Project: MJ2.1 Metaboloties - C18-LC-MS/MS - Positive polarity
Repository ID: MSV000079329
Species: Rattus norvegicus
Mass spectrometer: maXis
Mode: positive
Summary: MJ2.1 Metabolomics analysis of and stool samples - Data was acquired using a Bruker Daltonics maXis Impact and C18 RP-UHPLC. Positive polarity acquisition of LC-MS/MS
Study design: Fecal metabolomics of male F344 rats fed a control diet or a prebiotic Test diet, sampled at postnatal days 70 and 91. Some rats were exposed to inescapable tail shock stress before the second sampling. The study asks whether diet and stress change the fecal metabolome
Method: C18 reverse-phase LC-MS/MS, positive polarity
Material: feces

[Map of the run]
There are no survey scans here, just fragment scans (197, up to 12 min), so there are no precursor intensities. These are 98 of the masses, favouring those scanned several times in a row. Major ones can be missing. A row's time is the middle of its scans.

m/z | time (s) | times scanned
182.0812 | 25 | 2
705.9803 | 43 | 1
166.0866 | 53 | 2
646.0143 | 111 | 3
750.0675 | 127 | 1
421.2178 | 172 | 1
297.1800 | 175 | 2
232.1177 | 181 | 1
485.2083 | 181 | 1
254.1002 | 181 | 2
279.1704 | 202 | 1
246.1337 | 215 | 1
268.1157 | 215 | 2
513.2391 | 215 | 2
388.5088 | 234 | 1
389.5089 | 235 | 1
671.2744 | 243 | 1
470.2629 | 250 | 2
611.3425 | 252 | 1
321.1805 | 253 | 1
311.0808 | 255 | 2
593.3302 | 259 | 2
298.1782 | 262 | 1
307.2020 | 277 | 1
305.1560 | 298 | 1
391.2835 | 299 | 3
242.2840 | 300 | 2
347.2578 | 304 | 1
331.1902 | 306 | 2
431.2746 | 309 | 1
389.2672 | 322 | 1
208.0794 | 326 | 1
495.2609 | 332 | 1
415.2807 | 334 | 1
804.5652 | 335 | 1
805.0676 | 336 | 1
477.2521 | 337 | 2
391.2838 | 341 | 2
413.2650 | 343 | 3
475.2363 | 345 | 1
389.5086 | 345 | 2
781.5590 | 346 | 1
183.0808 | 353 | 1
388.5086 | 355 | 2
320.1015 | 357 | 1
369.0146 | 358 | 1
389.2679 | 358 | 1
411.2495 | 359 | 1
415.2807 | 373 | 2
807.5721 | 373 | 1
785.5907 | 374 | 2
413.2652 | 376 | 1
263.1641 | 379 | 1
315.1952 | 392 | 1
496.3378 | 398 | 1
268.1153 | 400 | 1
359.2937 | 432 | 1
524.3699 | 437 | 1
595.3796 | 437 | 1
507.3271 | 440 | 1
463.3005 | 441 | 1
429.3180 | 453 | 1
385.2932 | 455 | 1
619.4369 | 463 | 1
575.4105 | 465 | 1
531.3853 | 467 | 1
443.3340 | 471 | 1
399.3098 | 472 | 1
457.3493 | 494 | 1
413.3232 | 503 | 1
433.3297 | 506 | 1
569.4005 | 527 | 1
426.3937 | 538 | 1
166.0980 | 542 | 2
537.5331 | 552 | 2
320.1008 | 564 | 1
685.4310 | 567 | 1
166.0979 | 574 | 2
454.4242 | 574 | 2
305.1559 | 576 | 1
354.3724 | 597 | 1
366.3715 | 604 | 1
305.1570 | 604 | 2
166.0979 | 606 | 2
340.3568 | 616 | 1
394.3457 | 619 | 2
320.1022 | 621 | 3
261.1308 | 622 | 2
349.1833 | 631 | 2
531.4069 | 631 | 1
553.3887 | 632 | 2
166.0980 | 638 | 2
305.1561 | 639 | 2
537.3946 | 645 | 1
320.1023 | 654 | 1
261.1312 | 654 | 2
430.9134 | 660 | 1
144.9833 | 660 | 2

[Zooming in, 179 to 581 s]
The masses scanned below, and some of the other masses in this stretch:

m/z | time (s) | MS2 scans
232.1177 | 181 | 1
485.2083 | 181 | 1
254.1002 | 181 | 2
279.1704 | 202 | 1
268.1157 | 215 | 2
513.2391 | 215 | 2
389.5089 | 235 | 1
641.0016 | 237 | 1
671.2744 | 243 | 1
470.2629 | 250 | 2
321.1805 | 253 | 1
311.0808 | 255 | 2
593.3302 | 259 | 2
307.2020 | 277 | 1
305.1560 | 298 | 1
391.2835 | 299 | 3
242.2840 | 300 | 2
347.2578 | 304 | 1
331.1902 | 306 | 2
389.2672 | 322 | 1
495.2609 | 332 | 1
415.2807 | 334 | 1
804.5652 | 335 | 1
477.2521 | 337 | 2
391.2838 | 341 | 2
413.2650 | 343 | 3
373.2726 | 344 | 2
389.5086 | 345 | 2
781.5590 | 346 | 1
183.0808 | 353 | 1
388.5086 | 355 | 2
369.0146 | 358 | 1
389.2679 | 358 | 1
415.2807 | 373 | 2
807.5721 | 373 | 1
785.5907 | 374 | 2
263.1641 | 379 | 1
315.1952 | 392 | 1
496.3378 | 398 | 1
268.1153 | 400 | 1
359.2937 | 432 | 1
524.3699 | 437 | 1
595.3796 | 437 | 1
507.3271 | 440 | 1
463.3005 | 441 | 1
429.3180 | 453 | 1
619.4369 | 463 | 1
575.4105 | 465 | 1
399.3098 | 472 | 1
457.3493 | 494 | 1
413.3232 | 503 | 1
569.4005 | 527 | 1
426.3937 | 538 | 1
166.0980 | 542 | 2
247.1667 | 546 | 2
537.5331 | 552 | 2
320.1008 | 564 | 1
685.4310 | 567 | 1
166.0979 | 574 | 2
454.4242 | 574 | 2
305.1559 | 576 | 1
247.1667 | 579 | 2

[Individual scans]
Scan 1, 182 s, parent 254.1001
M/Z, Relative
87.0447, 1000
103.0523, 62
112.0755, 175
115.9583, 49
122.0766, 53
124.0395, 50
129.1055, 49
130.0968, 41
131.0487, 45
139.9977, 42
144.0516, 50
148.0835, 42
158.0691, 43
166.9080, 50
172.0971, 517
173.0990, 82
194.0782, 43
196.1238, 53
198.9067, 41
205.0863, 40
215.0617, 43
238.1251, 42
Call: Composition C10H17NNaO5+; not identified further. Another ion of the same compound would help confirm this. Confidence 0.94.
Fragment ions:
- 87.0447: C4H7O2+
- 112.0755: C6H10NO+
- 124.0395: C6H6NO2+
- 131.0487: C9H7O+
- 172.0971: C8H14NO3+
- 194.0782: C8H13NNaO3+

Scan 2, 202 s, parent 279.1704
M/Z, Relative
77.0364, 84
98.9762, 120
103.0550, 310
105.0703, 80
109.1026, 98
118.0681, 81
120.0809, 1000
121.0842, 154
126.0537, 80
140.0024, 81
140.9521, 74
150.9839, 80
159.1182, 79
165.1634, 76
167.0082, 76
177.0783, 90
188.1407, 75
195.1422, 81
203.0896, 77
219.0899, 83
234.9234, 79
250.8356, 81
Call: C15H23N2O3+; most likely C15H22N2O3 as [M+H]+. No structure assigned. Confidence 0.94. Likely class: Carboxylic acids and derivatives.
Fragment ions:
- 103.0550: C8H7+
- 105.0703: C8H9+
- 120.0809: C8H10N+
- 165.1634: C12H21+

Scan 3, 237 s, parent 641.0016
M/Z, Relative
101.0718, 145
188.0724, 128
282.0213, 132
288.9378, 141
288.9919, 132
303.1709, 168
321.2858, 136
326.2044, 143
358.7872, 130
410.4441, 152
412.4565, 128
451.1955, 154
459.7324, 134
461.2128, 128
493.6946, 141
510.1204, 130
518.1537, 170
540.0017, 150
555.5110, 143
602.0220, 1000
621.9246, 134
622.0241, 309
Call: By mass alone: 101.0718 C4H9N2O+. No confident formula. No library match.

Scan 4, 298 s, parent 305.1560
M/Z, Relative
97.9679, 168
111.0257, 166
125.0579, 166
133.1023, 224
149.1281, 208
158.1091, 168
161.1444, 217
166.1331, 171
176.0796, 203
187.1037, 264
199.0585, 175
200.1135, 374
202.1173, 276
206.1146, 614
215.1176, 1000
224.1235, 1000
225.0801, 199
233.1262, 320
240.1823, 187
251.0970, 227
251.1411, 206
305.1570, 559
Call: No confident formula. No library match.

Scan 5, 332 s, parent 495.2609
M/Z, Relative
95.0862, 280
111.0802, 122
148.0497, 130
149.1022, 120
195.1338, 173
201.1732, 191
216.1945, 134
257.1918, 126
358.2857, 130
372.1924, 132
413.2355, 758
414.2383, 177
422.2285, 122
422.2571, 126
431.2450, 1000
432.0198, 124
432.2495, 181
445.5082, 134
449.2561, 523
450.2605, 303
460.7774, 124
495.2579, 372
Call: Neutral losses: CH2O2 to 449.2561, CH2O2 + H2O to 431.2450. By mass alone: 95.0862 C7H11+. No confident formula. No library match.

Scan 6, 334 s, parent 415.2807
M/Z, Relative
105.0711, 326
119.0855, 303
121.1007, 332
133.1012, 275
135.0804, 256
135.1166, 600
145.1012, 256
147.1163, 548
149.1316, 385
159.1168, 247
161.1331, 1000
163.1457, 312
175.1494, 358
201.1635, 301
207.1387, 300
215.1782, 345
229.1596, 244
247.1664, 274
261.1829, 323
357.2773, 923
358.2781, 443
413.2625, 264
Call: Composition C24H40NaO4+; not identified further. Confidence 1.00.
Fragment ions:
- 119.0855: C9H11+
- 121.1007: C9H13+
- 133.1012: C10H13+
- 135.0804: C9H11O+
- 135.1166: C10H15+
- 145.1012: C11H13+
- 147.1163: C11H15+
- 159.1168: C12H15+
- 161.1331: C12H17+
- 201.1635: C15H21+
- 207.1387: C13H19O2+
- 229.1596: C16H21O+
- 247.1664: C14H24NaO2+
- 261.1829: C15H26NaO2+
- 357.2773: C22H38NaO2+

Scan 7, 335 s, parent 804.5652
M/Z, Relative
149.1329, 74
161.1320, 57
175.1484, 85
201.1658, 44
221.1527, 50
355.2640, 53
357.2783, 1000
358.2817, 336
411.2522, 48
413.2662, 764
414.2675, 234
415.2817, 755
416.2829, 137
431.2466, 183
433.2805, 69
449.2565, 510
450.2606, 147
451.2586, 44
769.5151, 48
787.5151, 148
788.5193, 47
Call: By mass alone: 161.1320 C12H17+, 149.1329 C11H17+. No confident formula. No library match.

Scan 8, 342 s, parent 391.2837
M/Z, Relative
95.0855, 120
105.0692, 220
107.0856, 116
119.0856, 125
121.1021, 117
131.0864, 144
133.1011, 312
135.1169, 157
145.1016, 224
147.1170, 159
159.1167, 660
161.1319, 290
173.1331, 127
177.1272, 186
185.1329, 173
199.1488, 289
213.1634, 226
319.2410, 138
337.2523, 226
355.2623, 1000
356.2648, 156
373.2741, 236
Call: C24H39O4+; most likely C24H38O4 as [M+H]+. No structure assigned. Confidence 0.80.
Fragment ions:
- 95.0855: C7H11+
- 105.0692: C8H9+
- 107.0856: C8H11+
- 119.0856: C9H11+
- 121.1021: C9H13+
- 131.0864: C10H11+
- 133.1011: C10H13+
- 135.1169: C10H15+
- 145.1016: C11H13+
- 147.1170: C11H15+
- 159.1167: C12H15+
- 161.1319: C12H17+
- 173.1331: C13H17+
- 177.1272: C12H17O+
- 185.1329: C14H17+
- 199.1488: C15H19+
- 213.1634: C16H21+
- 319.2410: C24H31+
- 337.2523: C24H33O+
- 355.2623: C24H35O2+
- 373.2741: C24H37O3+
Candidates, with the chance of each:
- CC(CCC(=O)O)C1CCC2C3CC(=O)C4CC(O)CCC4(C)C3CCC12C as [M+H]+, p=16%
- 3beta,7beta-Dihydroxychol-5-en-24-oic Acid, CC(CCC(=O)O)C1CCC2C3C(O)C=C4CC(O)CCC4(C)C3CCC12C as [M+H]+, p=6%
- Muricholic acid, CC(CCC(=O)O)C1CCC2C3C(O)C(O)C4CC(O)CCC4(C)C3CCC12C as [M+H-H2O]+, p=4%
- 12alpha-hydroxy-3-oxo-5beta-cholan-24-oate, CC(CCC(=O)O)C1CCC2C3CCC4CC(=O)CCC4(C)C3CC(O)C12C as [M+H]+, p=4%
- none of these, p=70%

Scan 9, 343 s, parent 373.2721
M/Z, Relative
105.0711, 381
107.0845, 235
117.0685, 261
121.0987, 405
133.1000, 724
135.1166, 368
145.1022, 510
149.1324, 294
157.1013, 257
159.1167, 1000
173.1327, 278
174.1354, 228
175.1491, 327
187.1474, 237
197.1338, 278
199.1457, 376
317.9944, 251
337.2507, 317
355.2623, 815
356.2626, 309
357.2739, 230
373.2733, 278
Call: Appears at about the same time as scan 8, and the two masses fit one molecule, C24H38O4, as [M+H]+ there and [M+H-H2O]+ here. So this ion is probably C24H37O3+.

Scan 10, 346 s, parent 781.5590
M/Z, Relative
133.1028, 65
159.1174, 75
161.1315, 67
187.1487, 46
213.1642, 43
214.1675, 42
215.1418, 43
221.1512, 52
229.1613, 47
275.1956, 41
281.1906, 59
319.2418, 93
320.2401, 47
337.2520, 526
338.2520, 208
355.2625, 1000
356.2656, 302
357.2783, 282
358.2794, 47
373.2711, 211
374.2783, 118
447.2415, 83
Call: Elutes with scan 8, and together they fit one molecule, C24H38O4, as [M+H]+ there and [2M+H]+ here. The ion is then C48H77O8+.
Fragment ions:
- 159.1174: C12H15+
- 187.1487: C14H19+
- 213.1642: C16H21+
- 281.1906: C20H25O+
- 319.2418: C24H31+
- 337.2520: C24H33O+
- 355.2625: C24H35O2+
- 357.2783: C24H37O2+
Candidates for C24H38O4 [2M+H]+, with the chance of each:
- 7alpha-hydroxy-3-oxo-5beta-cholan-24-oate, CC(CCC(=O)O)C1CCC2C3C(O)CC4CC(=O)CCC4(C)C3CCC12C, p=18%
- 12alpha-hydroxy-3-oxo-5beta-cholan-24-oate, CC(CCC(=O)O)C1CCC2C3CCC4CC(=O)CCC4(C)C3CC(O)C12C, p=10%
- none of these, p=72%

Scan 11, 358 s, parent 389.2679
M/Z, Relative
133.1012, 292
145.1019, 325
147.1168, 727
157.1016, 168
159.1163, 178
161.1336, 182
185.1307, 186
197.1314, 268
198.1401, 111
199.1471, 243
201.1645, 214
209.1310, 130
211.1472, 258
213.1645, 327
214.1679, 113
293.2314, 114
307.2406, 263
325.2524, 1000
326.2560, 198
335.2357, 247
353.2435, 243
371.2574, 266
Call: Composition C24H37O4+; not identified further. Confidence 1.00. Likely class: Steroids and steroid derivatives.
Fragment ions:
- 133.1012: C10H13+
- 145.1019: C11H13+
- 147.1168: C11H15+
- 157.1016: C12H13+
- 159.1163: C12H15+
- 161.1336: C12H17+
- 198.1401: C15H18+•
- 201.1645: C15H21+
- 213.1645: C16H21+
- 325.2524: C23H33O+
- 335.2357: C24H31O+
- 371.2574: C24H35O3+

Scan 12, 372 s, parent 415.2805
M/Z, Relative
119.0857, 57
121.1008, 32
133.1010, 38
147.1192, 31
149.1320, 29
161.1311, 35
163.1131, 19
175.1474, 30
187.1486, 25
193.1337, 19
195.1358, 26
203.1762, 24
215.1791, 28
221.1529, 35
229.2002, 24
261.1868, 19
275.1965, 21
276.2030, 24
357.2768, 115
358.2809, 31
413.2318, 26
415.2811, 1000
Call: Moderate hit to ChenoDeoxyCholic acid, C12CCC(C(C)CCC(=O)O)C1(C)CCC1C2C(O)CC2CC(O)CCC21C; C24H40O4 as [M+Na]+. The formula is firmer than the structure. The isomer CC(CCC(=O)O)C1CCC2C3CCC4C(O)C(O)CCC4(C)C3CCC12C fits about as well. Compound class: Steroids and steroid derivatives.
Fragment ions:
- 121.1008: C9H13+
- 133.1010: C10H13+
- 149.1320: C11H17+
- 175.1474: C13H19+
- 187.1486: C14H19+
- 195.1358: C10H20NaO2+
- 215.1791: C16H23+
- 221.1529: C14H21O2+
- 357.2768: C22H38NaO2+
- 415.2811: C24H40NaO4+ precursor

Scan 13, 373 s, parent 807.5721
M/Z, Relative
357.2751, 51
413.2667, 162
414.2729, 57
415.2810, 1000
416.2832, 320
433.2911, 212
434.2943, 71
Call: Elutes with scan 12, and the two masses fit one molecule, C24H40O4, as [M+Na]+ there and [2M+Na]+ here. The ion is then C48H80NaO8+.
Fragment ions:
- 357.2751: C22H38NaO2+
- 413.2667: C24H38NaO4+
- 415.2810: C24H40NaO4+

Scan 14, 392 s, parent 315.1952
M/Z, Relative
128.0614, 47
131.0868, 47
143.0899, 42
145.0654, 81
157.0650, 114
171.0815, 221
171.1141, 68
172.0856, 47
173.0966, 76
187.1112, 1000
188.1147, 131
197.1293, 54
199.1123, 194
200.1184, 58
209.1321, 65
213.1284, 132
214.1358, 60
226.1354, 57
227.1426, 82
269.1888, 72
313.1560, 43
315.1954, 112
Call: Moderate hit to 1,4a-dimethyl-9-oxo-7-propan-2-yl-3,4,10,10a-tetrahydro-2H-phenanthrene-1-carboxylic acid, CC(C)c1ccc2c(c1)C(=O)CC1C(C)(C(=O)O)CCCC21C; C20H26O3 as [M+H]+. The formula is firmer than the structure.
Fragment ions:
- 145.0654: C10H9O+
- 157.0650: C11H9O+
- 171.0815: C12H11O+
- 173.0966: C12H13O+
- 187.1112: C13H15O+
- 199.1123: C14H15O+
- 209.1321: C16H17+
- 213.1284: C15H17O+
- 227.1426: C16H19O+
- 315.1954: C20H27O3+ precursor

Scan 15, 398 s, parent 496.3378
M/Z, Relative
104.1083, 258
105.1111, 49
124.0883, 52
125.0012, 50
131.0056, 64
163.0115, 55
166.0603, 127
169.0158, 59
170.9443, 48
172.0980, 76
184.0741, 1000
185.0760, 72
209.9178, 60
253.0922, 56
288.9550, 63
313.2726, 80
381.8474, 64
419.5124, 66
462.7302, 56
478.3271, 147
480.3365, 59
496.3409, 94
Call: Lipid: LPC 16:0 (C24H50NO7P, [M+H]+).
Fragment ions:
- 172.0980: C8H14NO3+
- 184.0741: C5H15NO4P+
- 313.2726: C19H37O3+
- 496.3409: C24H51NO7P+ precursor

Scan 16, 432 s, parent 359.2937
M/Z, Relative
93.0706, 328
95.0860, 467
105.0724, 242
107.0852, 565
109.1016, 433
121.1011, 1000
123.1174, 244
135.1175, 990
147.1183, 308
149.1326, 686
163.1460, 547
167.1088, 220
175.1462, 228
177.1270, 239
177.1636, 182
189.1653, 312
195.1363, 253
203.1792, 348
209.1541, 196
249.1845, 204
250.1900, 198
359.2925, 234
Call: Composition C24H39O2+; not identified further. Confidence 1.00. Likely class: Steroids and steroid derivatives.
Fragment ions:
- 93.0706: C7H9+
- 95.0860: C7H11+
- 107.0852: C8H11+
- 109.1016: C8H13+
- 121.1011: C9H13+
- 123.1174: C9H15+
- 135.1175: C10H15+
- 149.1326: C11H17+
- 177.1270: C12H17O+
- 177.1636: C13H21+
- 203.1792: C15H23+
- 209.1541: C13H21O2+
- 249.1845: C16H25O2+
- 359.2925: C24H39O2+ precursor

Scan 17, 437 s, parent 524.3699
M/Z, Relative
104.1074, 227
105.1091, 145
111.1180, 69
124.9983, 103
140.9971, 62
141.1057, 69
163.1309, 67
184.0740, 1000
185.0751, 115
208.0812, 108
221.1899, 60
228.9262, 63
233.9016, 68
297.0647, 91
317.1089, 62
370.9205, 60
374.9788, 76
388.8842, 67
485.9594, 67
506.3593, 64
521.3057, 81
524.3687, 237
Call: LPC 18:0, C26H54NO7P, [M+H]+; lysophosphatidylcholine by its class-specific fragments. Branching and the place of the chain on the backbone are not determined.
Fragment ions:
- 104.1074: C5H14NO+
- 184.0740: C5H15NO4P+
- 221.1899: C15H25O+
- 506.3593: C26H53NO6P+
- 524.3687: C26H55NO7P+ precursor

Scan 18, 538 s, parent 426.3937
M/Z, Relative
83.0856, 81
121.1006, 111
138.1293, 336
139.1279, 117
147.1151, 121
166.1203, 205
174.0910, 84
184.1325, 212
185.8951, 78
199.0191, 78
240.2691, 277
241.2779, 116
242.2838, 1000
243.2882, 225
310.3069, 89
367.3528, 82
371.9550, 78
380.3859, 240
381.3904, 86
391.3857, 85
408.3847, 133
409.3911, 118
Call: Composition C26H52NO3+; not identified further. This scan alone may not settle the call. Confidence 0.91.
Fragment ions:
- 83.0856: C6H11+
- 121.1006: C9H13+
- 184.1325: C10H18NO2+
- 240.2691: C16H34N+
- 242.2838: C16H36N+
- 408.3847: C26H50NO2+

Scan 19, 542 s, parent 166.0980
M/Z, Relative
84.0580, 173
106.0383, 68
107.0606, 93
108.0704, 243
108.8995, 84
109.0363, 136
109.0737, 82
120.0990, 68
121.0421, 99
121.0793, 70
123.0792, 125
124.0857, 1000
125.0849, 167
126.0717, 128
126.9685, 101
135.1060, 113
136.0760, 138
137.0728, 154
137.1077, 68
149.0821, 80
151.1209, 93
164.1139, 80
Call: Tentative composition C8H12N3O+. This scan alone may not settle the call.

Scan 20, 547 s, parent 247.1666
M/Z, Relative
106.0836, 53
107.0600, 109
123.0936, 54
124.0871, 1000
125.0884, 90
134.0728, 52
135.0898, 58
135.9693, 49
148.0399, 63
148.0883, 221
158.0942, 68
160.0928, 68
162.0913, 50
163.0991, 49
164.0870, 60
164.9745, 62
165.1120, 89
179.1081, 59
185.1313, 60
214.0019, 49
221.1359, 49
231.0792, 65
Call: Composition C12H19N6+; not identified further. This scan alone may not settle the call. Confidence 0.92.
Fragment ions:
- 107.0600: C6H7N2+
- 124.0871: C6H10N3+

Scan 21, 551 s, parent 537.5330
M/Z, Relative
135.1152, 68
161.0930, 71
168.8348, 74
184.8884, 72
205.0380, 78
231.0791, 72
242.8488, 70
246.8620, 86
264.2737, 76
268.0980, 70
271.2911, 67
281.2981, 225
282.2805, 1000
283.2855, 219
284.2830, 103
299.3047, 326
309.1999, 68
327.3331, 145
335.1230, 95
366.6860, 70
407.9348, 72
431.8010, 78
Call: C34H69N2O2+; most likely C34H68N2O2 as [M+H]+. No structure assigned. This scan alone may not settle the call. Confidence 0.83.
Fragment ions:
- 282.2805: C18H36NO+
- 299.3047: C18H39N2O+
Candidates for C34H68N2O2 [M+H]+, with the chance of each:
- N-[2-(hexadecanoylamino)ethyl]hexadecanamide, CCCCCCCCCCCCCCCC(=O)NCCNC(=O)CCCCCCCCCCCCCCC, p=33%
- 2-hexyl-N-[2-(2-hexyldecanoylamino)ethyl]decanamide, CCCCCCCCC(CCCCCC)C(=O)NCCNC(=O)C(CCCCCC)CCCCCCCC, p=4%
- none of these, p=63%

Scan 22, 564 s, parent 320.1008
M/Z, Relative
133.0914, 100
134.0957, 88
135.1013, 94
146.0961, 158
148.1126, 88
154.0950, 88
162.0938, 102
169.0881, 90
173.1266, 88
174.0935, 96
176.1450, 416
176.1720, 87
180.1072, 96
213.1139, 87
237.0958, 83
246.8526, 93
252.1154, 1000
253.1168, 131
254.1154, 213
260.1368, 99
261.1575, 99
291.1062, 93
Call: By mass alone: 146.0961 C10H12N+, 135.1013 C6H15O3+. No confident formula. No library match.

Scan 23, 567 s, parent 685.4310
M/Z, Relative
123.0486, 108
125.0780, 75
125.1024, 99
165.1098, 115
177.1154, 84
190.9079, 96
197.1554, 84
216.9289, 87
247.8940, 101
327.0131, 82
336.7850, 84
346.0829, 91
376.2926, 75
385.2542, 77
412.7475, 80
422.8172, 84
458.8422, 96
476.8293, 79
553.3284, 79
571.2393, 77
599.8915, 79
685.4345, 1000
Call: Tentative composition C42H63NaO4P+. Another ion of the same compound would help confirm this.

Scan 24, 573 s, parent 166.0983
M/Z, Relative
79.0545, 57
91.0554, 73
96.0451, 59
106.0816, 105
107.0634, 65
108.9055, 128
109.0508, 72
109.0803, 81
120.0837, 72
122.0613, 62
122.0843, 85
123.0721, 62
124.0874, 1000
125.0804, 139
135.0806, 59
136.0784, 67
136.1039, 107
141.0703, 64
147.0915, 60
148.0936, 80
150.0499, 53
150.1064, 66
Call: C8H12N3O+; most likely C8H11N3O as [M+H]+. No structure assigned. This scan alone may not settle the call. Confidence 0.83.
Fragment ions:
- 79.0545: C6H7+
- 96.0451: C5H6NO+
- 124.0874: C6H10N3+

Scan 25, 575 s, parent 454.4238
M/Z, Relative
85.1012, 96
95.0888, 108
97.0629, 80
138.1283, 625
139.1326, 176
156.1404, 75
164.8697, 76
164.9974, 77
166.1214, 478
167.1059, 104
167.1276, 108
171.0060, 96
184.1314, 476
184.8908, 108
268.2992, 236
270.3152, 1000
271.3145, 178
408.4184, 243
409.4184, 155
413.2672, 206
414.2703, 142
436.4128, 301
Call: Composition C28H56NO3+; not identified further. This scan alone may not settle the call.

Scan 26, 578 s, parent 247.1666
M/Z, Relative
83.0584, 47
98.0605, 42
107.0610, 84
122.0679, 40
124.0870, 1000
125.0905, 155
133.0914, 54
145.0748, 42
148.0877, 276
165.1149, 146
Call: Composition C12H19N6+; not identified further. This scan alone may not settle the call. Confidence 0.96.
Fragment ions:
- 107.0610: C6H7N2+
- 124.0870: C6H10N3+
- 148.0877: C8H10N3+

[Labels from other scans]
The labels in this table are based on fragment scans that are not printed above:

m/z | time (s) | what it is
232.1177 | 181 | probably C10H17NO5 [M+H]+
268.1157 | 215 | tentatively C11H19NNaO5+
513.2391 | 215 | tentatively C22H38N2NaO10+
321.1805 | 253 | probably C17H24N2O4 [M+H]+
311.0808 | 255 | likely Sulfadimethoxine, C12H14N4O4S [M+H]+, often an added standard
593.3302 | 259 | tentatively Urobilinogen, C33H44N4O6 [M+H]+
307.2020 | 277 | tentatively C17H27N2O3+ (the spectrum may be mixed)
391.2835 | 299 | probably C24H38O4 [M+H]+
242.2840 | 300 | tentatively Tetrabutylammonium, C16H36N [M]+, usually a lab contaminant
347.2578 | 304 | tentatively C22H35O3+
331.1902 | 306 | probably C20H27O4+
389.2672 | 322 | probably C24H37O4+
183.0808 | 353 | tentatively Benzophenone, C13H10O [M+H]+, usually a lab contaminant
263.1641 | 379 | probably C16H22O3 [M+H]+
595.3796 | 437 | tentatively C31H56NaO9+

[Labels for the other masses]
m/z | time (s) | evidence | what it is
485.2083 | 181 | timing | probably [2M+Na]+ of the molecule that gives 232.1177 (C10H17NO5)
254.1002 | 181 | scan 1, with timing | probably [M+Na]+ of the molecule that gives 232.1177 (C10H17NO5)
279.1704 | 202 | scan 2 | probably C15H22N2O3 [M+H]+
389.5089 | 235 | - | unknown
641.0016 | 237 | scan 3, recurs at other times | unknown (perhaps background, or a peak's tail)
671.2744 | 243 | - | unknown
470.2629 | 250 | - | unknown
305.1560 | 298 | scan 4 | unknown
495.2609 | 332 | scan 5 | unknown
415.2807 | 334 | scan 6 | C24H40NaO4+
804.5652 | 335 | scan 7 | unknown
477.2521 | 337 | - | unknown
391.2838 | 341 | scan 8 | probably C24H38O4 [M+H]+
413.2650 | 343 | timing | probably [M+Na]+ of the molecule that gives 391.2838 (C24H38O4)
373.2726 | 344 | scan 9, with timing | probably [M+H-H2O]+ of the molecule that gives 391.2838 (C24H38O4)
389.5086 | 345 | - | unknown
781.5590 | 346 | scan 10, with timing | probably [2M+H]+ of the molecule that gives 391.2838 (C24H38O4)
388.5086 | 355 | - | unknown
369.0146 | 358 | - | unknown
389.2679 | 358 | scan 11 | C24H37O4+
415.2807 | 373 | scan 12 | tentatively ChenoDeoxyCholic acid or an isomer, C24H40O4 [M+Na]+
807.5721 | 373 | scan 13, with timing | probably [2M+Na]+ of the molecule that gives 415.2807 (tentatively ChenoDeoxyCholic acid or an isomer)
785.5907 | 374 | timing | probably [2M+H]+ of the molecule that gives 415.2807 (tentatively ChenoDeoxyCholic acid or an isomer)
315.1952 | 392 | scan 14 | tentatively 1,4a-dimethyl-9-oxo-7-propan-2-yl-3,4,10,10a-tetrahydro-2H-phenanthrene-1-carboxylic acid or an isomer, C20H26O3 [M+H]+
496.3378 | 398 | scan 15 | LPC 16:0, C24H50NO7P [M+H]+
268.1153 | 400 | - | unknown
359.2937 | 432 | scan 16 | C24H39O2+
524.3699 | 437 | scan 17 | LPC 18:0, C26H54NO7P [M+H]+
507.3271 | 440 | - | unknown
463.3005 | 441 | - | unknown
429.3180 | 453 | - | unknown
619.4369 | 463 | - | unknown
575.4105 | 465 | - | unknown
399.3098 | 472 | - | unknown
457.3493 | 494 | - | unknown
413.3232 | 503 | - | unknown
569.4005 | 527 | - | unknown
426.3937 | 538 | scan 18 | probably C26H52NO3+
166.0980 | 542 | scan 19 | tentatively C8H12N3O+
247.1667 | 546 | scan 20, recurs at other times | probably C12H19N6+ (perhaps background, or a peak's tail)
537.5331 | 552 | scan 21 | probably C34H68N2O2 [M+H]+
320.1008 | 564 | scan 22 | unknown
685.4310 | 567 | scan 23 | tentatively C42H63NaO4P+
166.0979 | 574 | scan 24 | probably C8H11N3O [M+H]+
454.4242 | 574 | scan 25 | probably C28H56NO3+
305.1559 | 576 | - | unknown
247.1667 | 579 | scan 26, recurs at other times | probably C12H19N6+ (perhaps background, or a peak's tail)

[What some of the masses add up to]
- At 181 s, 3 masses probably come from one molecule, C10H17NO5: 232.1177 [M+H]+, 254.1002 [M+Na]+ and 485.2083 [2M+Na]+.
- At 341 s, 4 masses probably come from one molecule, C24H38O4: 391.2838 [M+H]+, 413.2650 [M+Na]+, 373.2726 [M+H-H2O]+ and 781.5590 [2M+H]+.
- At 373 s, 3 masses probably come from one molecule, tentatively ChenoDeoxyCholic acid or an isomer (C24H40O4): 415.2807 [M+Na]+, 785.5907 [2M+H]+ and 807.5721 [2M+Na]+.